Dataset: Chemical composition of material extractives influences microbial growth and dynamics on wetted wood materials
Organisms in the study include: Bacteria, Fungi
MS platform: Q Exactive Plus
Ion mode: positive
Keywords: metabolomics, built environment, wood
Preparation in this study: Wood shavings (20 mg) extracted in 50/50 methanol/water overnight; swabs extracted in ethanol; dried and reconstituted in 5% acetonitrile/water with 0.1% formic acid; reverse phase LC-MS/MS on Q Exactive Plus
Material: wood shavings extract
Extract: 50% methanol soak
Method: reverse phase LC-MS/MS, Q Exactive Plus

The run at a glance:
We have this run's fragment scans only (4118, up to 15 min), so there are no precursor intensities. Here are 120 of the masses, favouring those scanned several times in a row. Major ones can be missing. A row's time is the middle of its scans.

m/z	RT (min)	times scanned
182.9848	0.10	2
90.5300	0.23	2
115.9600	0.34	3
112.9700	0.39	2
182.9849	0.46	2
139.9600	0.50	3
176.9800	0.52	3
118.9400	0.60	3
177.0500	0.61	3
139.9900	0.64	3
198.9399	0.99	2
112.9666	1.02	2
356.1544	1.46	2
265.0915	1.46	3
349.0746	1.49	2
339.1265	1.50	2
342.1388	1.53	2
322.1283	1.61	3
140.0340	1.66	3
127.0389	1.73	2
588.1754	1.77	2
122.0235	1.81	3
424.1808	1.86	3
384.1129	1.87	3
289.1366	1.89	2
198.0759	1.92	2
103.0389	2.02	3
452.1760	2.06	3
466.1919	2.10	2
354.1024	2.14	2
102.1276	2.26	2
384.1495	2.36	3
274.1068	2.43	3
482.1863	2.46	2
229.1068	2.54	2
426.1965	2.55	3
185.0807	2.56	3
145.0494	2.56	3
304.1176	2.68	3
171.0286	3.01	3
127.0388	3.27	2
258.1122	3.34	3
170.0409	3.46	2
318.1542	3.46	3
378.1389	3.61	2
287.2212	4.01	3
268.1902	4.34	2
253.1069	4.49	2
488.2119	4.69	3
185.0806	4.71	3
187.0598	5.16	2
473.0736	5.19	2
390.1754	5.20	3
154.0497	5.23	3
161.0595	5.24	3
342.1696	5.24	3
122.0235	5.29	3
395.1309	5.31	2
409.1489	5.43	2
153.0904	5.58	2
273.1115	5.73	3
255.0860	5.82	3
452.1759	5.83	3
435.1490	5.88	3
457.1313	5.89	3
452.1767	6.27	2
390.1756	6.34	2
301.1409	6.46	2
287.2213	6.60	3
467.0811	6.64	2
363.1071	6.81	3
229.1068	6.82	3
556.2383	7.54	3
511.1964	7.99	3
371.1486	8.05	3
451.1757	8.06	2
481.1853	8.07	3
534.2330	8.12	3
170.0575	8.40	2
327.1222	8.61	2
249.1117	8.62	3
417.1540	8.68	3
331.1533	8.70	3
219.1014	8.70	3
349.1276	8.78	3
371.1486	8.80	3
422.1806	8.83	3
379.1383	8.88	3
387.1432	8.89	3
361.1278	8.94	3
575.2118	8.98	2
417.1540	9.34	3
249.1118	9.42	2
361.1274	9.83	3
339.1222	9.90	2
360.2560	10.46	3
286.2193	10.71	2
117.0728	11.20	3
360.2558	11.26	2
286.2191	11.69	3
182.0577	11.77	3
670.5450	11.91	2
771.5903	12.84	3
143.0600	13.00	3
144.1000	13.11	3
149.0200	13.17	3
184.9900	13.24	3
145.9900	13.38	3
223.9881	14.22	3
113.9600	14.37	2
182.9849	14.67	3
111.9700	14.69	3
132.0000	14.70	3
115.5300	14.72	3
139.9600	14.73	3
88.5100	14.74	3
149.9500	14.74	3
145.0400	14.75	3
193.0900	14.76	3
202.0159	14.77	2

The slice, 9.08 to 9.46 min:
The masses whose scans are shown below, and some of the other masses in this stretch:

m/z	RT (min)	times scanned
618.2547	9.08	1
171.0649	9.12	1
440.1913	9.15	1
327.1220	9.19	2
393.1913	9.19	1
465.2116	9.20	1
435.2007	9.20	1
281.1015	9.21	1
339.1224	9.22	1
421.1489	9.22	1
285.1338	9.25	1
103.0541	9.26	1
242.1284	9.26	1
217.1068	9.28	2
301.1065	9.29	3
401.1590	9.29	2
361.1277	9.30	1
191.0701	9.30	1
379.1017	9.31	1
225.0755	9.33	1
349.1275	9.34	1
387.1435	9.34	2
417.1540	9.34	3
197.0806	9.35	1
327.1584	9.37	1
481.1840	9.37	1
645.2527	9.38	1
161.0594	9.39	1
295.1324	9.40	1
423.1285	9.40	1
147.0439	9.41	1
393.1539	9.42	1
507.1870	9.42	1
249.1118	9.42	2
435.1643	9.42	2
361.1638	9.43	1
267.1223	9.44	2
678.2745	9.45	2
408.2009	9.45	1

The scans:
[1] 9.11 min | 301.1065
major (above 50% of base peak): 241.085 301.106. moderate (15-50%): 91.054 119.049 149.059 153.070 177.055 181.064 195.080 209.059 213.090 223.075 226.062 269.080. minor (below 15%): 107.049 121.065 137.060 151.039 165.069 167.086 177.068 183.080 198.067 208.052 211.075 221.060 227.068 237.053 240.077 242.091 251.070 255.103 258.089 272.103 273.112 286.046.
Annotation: Composition C17H17O5+; not identified further. (p = 1.00).
Annotated peaks: 301.106 C17H17O5+ (precursor) | 273.112 C16H17O4+ (CO lost) | 269.080 C16H13O4+ (CH4O lost) | 258.089 C15H14O4+• | 251.070 C16H11O3+ | 241.085 C15H13O3+ (C2H4O2 lost) | 226.062 C14H10O3+• | 223.075 C15H11O2+ (C2H6O3 lost) | 213.090 C14H13O2+ (C3H4O3 lost) | 211.075 C14H11O2+ (C3H6O3 lost) | 209.059 C14H9O2+ (C3H8O3 lost) | 208.052 C14H8O2+• | 198.067 C13H10O2+• | 195.080 C14H11O+ | 183.080 C13H11O+ | 181.064 C13H9O+ | 177.055 C10H9O3+ | 167.086 C13H11+ | 165.069 C13H9+ | 153.070 C12H9+ | 151.039 C8H7O3+ | 149.059 C9H9O2+ | 137.060 C8H9O2+ | 121.065 C8H9O+ | 119.049 C8H7O+ | 107.049 C7H7O+ | 91.054 C7H7+

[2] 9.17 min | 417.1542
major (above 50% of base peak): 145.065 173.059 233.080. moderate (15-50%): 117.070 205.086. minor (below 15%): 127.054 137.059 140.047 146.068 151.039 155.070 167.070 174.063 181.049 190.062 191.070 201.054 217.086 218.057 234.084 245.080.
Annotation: Likely formula C22H24O8 ([M+H]+, ion C22H25O8+). (p = 0.86).
Annotated peaks: 245.080 C14H13O4+ | 233.080 C13H13O4+ | 217.086 C13H13O3+ | 205.086 C12H13O3+ | 201.054 C12H9O3+ | 181.049 C9H9O4+ | 173.059 C11H9O2+ | 167.070 C9H11O3+ | 155.070 C8H11O3+ | 145.065 C10H9O+ | 137.059 C8H9O2+ | 117.070 C9H9+

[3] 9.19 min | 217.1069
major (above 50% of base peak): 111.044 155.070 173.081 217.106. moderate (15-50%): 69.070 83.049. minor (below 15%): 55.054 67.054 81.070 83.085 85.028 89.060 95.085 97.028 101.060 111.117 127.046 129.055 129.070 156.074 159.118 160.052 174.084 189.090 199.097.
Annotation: Composition C10H17O5+; not identified further. (p = 0.93).
Annotated peaks: 217.106 C10H17O5+ (precursor) | 199.097 C10H15O4+ (H2O lost) | 173.081 C8H13O4+ (C2H4O lost) | 155.070 C8H11O3+ (C2H6O2 lost) | 111.117 C8H15+ | 111.044 C6H7O2+ | 101.060 C5H9O2+ | 85.028 C4H5O2+ | 83.049 C5H7O+ | 69.070 C5H9+ | 55.054 C4H7+

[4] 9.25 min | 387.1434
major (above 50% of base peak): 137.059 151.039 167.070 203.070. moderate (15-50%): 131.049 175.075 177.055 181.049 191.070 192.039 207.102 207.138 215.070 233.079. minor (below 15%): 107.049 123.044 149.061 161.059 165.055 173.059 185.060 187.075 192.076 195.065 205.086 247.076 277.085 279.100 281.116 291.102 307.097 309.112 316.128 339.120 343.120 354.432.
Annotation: Composition C21H23O7+; not identified further. (p = 0.99).
Chance of each structure for C21H24O8 [M+H-H2O]+: COc1cc(C=CC=O)ccc1OC(CO)C(O)c1cc(OC)c(O)c(OC)c1 0.29 | Nitidanin, COc1cc(C2Oc3cc(C=CCO)cc(OC)c3OC2CO)cc(OC)c1O 0.03 | none of these 0.68
Annotated peaks: 309.112 C19H17O4+ (C2H6O3 lost) | 307.097 C19H15O4+ | 281.116 C18H17O3+ | 279.100 C18H15O3+ | 277.085 C18H13O3+ | 215.070 C13H11O3+ | 207.138 C13H19O2+ | 207.102 C12H15O3+ | 205.086 C12H13O3+ | 203.070 C12H11O3+ | 195.065 C10H11O4+ | 191.070 C11H11O3+ | 187.075 C12H11O2+ | 185.060 C12H9O2+ | 181.049 C9H9O4+ | 177.055 C10H9O3+ | 175.075 C11H11O2+ | 173.059 C11H9O2+ | 167.070 C9H11O3+ | 165.055 C9H9O3+ | 161.059 C10H9O2+ | 151.039 C8H7O3+ | 137.059 C8H9O2+ | 131.049 C9H7O+ | 123.044 C7H7O2+ | 107.049 C7H7O+

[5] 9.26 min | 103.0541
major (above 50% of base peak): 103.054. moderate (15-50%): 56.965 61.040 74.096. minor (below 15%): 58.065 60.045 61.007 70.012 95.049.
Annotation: Ion formula probably C8H7+. Possibly formed in the source.

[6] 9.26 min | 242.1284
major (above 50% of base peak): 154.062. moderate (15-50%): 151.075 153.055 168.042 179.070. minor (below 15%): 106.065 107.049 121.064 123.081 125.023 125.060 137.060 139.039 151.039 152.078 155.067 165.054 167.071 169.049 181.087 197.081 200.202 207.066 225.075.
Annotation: Small ions: 167.071 C9H11O3+, 106.065 C7H8N+. No formula scored well. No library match.

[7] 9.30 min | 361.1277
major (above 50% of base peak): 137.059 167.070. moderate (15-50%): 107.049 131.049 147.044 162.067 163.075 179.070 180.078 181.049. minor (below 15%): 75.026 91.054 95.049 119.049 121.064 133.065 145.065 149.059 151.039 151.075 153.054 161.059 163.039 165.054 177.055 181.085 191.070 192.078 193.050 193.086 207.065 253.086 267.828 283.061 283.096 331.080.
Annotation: Composition C19H21O7+; not identified further. (p = 1.00).
Annotated peaks: 331.080 C17H15O7+ (C2H6 lost) | 283.096 C17H15O4+ (C2H6O3 lost) | 253.086 C16H13O3+ | 207.065 C11H11O4+ | 193.086 C11H13O3+ | 193.050 C10H9O4+ | 191.070 C11H11O3+ | 181.085 C10H13O3+ | 181.049 C9H9O4+ | 180.078 C10H12O3+• | 179.070 C10H11O3+ | 177.055 C10H9O3+ | 167.070 C9H11O3+ | 165.054 C9H9O3+ | 163.075 C10H11O2+ | 163.039 C9H7O3+ | 162.067 C10H10O2+• | 161.059 C10H9O2+ | 153.054 C8H9O3+ | 151.075 C9H11O2+ | 151.039 C8H7O3+ | 149.059 C9H9O2+ | 147.044 C9H7O2+ | 145.065 C10H9O+ | 137.059 C8H9O2+ | 133.065 C9H9O+ | 131.049 C9H7O+ | 121.064 C8H9O+ | 119.049 C8H7O+ | 107.049 C7H7O+ | 95.049 C6H7O+ | 91.054 C7H7+

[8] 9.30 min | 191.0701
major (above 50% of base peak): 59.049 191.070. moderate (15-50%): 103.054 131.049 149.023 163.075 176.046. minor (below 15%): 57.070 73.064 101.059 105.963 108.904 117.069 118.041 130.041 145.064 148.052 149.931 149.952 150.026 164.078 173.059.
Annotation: Composition C11H11O3+; not identified further. Possibly formed in the source. (p = 0.97).
Annotated peaks: 191.070 C11H11O3+ (precursor) | 176.046 C10H8O3+• | 173.059 C11H9O2+ (H2O lost) | 163.075 C10H11O2+ (CO lost) | 149.023 C8H5O3+ (C3H6 lost) | 148.052 C9H8O2+• | 131.049 C9H7O+ (C2H4O2 lost) | 118.041 C8H6O+• | 103.054 C8H7+ (C3H4O3 lost) | 59.049 C3H7O+

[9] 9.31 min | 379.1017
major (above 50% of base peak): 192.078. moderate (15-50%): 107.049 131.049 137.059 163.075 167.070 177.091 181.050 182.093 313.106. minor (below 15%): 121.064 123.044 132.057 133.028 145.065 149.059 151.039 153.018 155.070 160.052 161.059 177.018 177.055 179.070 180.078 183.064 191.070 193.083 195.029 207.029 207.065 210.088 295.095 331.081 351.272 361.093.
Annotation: Likely formula C18H18O9 ([M+H]+, ion C18H19O9+). (p = 0.94).
Chance of each structure for C18H18O9 [M+H]+: COc1cc(C2Oc3cc(C(=O)O)cc(O)c3OC2CO)cc(OC)c1O (in silico) 0.12 | none of these 0.88
Annotated peaks: 331.081 C17H15O7+ (CH4O2 lost) | 207.065 C11H11O4+ | 192.078 C11H12O3+• | 191.070 C11H11O3+ | 182.093 C10H14O3+• | 181.050 C9H9O4+ | 180.078 C10H12O3+• | 179.070 C10H11O3+ | 177.091 C11H13O2+ | 177.055 C10H9O3+ | 177.018 C9H5O4+ | 167.070 C9H11O3+ | 163.075 C10H11O2+ | 160.052 C10H8O2+• | 153.018 C7H5O4+ | 151.039 C8H7O3+ | 145.065 C10H9O+ | 137.059 C8H9O2+ | 132.057 C9H8O+• | 131.049 C9H7O+ | 121.064 C8H9O+ | 107.049 C7H7O+

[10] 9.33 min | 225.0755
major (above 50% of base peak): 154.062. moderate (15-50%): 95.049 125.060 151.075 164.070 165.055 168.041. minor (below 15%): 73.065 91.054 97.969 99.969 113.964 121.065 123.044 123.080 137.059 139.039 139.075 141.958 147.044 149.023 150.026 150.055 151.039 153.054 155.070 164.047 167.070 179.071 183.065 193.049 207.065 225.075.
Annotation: Likely formula C11H12O5 ([M+H]+, ion C11H13O5+). (p = 0.97).
Annotated peaks: 225.075 C11H13O5+ (precursor) | 207.065 C11H11O4+ (H2O lost) | 183.065 C9H11O4+ (C2H2O lost) | 179.071 C10H11O3+ (CH2O2 lost) | 168.041 C8H8O4+• | 167.070 C9H11O3+ (C2H2O2 lost) | 165.055 C9H9O3+ (C2H4O2 lost) | 155.070 C8H11O3+ (C3H2O2 lost) | 154.062 C8H10O3+• | 153.054 C8H9O3+ (C3H4O2 lost) | 151.075 C9H11O2+ (C2H2O3 lost) | 151.039 C8H7O3+ (C3H6O2 lost) | 149.023 C8H5O3+ (C3H8O2 lost) | 147.044 C9H7O2+ (C2H6O3 lost) | 139.075 C8H11O2+ (C3H2O3 lost) | 137.059 C8H9O2+ (C3H4O3 lost) | 125.060 C7H9O2+ | 123.044 C7H7O2+ | 121.065 C8H9O+ | 95.049 C6H7O+ | 91.054 C7H7+ | 73.065 C4H9O+

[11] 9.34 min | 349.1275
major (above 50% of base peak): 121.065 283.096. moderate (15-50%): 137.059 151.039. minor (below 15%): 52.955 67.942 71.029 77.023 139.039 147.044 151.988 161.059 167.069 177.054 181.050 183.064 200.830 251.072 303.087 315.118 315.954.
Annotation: Ion formula probably C18H21O7+. (p = 0.64).
Chance of each structure for C18H20O7 [M+H]+: 4'-Methoxyisoagarotetrol, COc1ccc(CCc2cc(=O)c3c(o2)C(O)C(O)C(O)C3O)cc1 0.17 | none of these 0.83
Annotated peaks: 283.096 C17H15O4+ | 183.064 C9H11O4+ | 181.050 C9H9O4+ | 177.054 C10H9O3+ | 167.069 C9H11O3+ | 161.059 C10H9O2+ | 151.039 C8H7O3+ | 147.044 C9H7O2+ | 139.039 C7H7O3+ | 137.059 C8H9O2+ | 121.065 C8H9O+ | 77.023 C2H5O3+

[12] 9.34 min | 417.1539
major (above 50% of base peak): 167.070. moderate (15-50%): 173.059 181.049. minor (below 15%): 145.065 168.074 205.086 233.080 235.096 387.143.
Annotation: Composition C22H25O8+; not identified further. (p = 0.99).
Annotated peaks: 235.096 C13H15O4+ | 233.080 C13H13O4+ | 205.086 C12H13O3+ | 181.049 C9H9O4+ | 173.059 C11H9O2+ | 167.070 C9H11O3+ | 145.065 C10H9O+

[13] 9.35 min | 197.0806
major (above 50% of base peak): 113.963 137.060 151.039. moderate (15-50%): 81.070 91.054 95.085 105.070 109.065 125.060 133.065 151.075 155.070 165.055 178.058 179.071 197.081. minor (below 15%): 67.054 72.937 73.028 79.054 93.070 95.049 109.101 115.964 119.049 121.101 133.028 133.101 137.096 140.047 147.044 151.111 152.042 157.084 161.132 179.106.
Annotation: Composition C10H13O4+; not identified further. Possibly formed in the source. (p = 1.00).
Annotated peaks: 197.081 C10H13O4+ (precursor) | 179.071 C10H11O3+ (H2O lost) | 165.055 C9H9O3+ (CH4O lost) | 155.070 C8H11O3+ (C2H2O lost) | 151.075 C9H11O2+ (CH2O2 lost) | 151.039 C8H7O3+ (C2H6O lost) | 147.044 C9H7O2+ | 140.047 C7H8O3+• | 137.060 C8H9O2+ (C2H4O2 lost) | 133.065 C9H9O+ (CH2O2 + H2O lost) | 133.028 C8H5O2+ | 125.060 C7H9O2+ (C3H4O2 lost) | 119.049 C8H7O+ (C2H6O3 lost) | 109.101 C8H13+ (C2O4 lost) | 109.065 C7H9O+ (C3H4O3 lost) | 105.070 C8H9+ (C2H4O4 lost) | 95.085 C7H11+ | 95.049 C6H7O+ | 93.070 C7H9+ | 91.054 C7H7+ | 81.070 C6H9+ | 79.054 C6H7+ | 73.028 C3H5O2+ | 67.054 C5H7+

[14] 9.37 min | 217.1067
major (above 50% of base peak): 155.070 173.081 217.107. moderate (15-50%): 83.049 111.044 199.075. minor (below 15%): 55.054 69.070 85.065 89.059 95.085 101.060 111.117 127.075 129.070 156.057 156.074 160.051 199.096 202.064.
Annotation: Composition C10H17O5+; not identified further. (p = 0.93).
Annotated peaks: 217.107 C10H17O5+ (precursor) | 199.096 C10H15O4+ (H2O lost) | 173.081 C8H13O4+ (C2H4O lost) | 155.070 C8H11O3+ (C2H6O2 lost) | 111.044 C6H7O2+ | 101.060 C5H9O2+ | 83.049 C5H7O+ | 69.070 C5H9+

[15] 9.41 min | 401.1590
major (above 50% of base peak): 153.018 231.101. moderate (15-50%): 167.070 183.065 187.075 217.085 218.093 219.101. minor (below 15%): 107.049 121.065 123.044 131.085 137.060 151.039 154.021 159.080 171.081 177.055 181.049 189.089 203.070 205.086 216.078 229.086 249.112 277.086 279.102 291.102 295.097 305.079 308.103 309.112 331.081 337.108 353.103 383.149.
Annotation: Composition C22H25O7+; not identified further. (p = 1.00).
Chance of each structure for C22H26O8 [M+H-H2O]+: COc1cc2c(c(OC)c1O)C1c3c(cc(OC)c(O)c3OC)OCC(C2)C1CO 0.07 | syringaresinol, COc1cc(C2OCC3C(c4cc(OC)c(O)c(OC)c4)OCC23)cc(OC)c1O 0.05 | none of these 0.88
Annotated peaks: 383.149 C22H23O6+ (H2O lost) | 337.108 C20H17O5+ | 331.081 C17H15O7+ (C5H10 lost) | 309.112 C19H17O4+ (C3H8O3 lost) | 295.097 C18H15O4+ | 291.102 C19H15O3+ | 279.102 C18H15O3+ | 249.112 C14H17O4+ | 231.101 C14H15O3+ | 229.086 C14H13O3+ | 219.101 C13H15O3+ | 218.093 C13H14O3+• | 217.085 C13H13O3+ | 216.078 C13H12O3+• | 205.086 C12H13O3+ | 203.070 C12H11O3+ | 187.075 C12H11O2+ | 183.065 C9H11O4+ | 181.049 C9H9O4+ | 177.055 C10H9O3+ | 167.070 C9H11O3+ | 159.080 C11H11O+ | 153.018 C7H5O4+ | 151.039 C8H7O3+ | 137.060 C8H9O2+ | 131.085 C10H11+ | 123.044 C7H7O2+ | 107.049 C7H7O+

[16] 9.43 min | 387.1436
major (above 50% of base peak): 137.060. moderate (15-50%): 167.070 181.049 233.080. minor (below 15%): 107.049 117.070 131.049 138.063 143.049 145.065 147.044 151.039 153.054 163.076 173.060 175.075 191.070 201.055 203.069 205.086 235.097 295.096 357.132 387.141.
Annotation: Composition C21H23O7+; not identified further. (p = 1.00).
Annotated peaks: 387.141 C21H23O7+ (precursor) | 357.132 C20H21O6+ (CH2O lost) | 233.080 C13H13O4+ | 205.086 C12H13O3+ | 203.069 C12H11O3+ | 181.049 C9H9O4+ | 175.075 C11H11O2+ | 173.060 C11H9O2+ | 167.070 C9H11O3+ | 151.039 C8H7O3+ | 147.044 C9H7O2+ | 145.065 C10H9O+ | 143.049 C10H7O+ | 137.060 C8H9O2+

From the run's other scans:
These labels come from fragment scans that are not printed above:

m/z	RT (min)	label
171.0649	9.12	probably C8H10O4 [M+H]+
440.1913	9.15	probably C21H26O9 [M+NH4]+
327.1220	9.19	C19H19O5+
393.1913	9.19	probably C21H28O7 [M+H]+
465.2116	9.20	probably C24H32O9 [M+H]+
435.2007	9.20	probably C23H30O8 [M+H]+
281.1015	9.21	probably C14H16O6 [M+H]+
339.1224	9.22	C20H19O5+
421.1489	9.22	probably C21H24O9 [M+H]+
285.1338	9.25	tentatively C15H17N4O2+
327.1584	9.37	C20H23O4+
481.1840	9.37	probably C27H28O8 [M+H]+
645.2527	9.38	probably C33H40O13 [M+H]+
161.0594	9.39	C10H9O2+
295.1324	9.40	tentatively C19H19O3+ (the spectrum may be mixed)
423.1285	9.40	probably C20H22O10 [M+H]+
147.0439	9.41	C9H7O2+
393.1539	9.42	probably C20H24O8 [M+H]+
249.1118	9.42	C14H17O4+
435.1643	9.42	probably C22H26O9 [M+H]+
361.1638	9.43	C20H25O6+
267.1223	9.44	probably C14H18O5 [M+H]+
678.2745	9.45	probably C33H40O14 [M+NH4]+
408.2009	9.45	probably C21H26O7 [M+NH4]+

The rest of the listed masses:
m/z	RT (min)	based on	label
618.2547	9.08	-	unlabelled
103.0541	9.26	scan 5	tentatively C8H7+
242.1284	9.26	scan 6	unlabelled
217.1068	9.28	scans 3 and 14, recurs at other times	C10H17O5+ (perhaps background, or a peak's tail)
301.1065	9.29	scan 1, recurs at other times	C17H17O5+ (perhaps background, or a peak's tail)
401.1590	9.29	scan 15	C22H25O7+
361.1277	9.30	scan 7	C19H21O7+
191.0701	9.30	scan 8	C11H11O3+
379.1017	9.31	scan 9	probably C18H18O9 [M+H]+
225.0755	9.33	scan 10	probably C11H12O5 [M+H]+
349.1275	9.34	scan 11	tentatively C18H21O7+
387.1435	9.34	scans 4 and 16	C21H23O7+
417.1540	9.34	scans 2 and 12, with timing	probably [M+H-H2O]+ of the molecule that gives 435.1643 (C22H26O9)
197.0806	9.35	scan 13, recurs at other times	C10H13O4+ (perhaps background, or a peak's tail)
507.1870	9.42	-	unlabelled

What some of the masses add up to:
- At 9.42 min, 2 masses probably come from one molecule, C22H26O9: 435.1643 [M+H]+ and 417.1540 [M+H-H2O]+.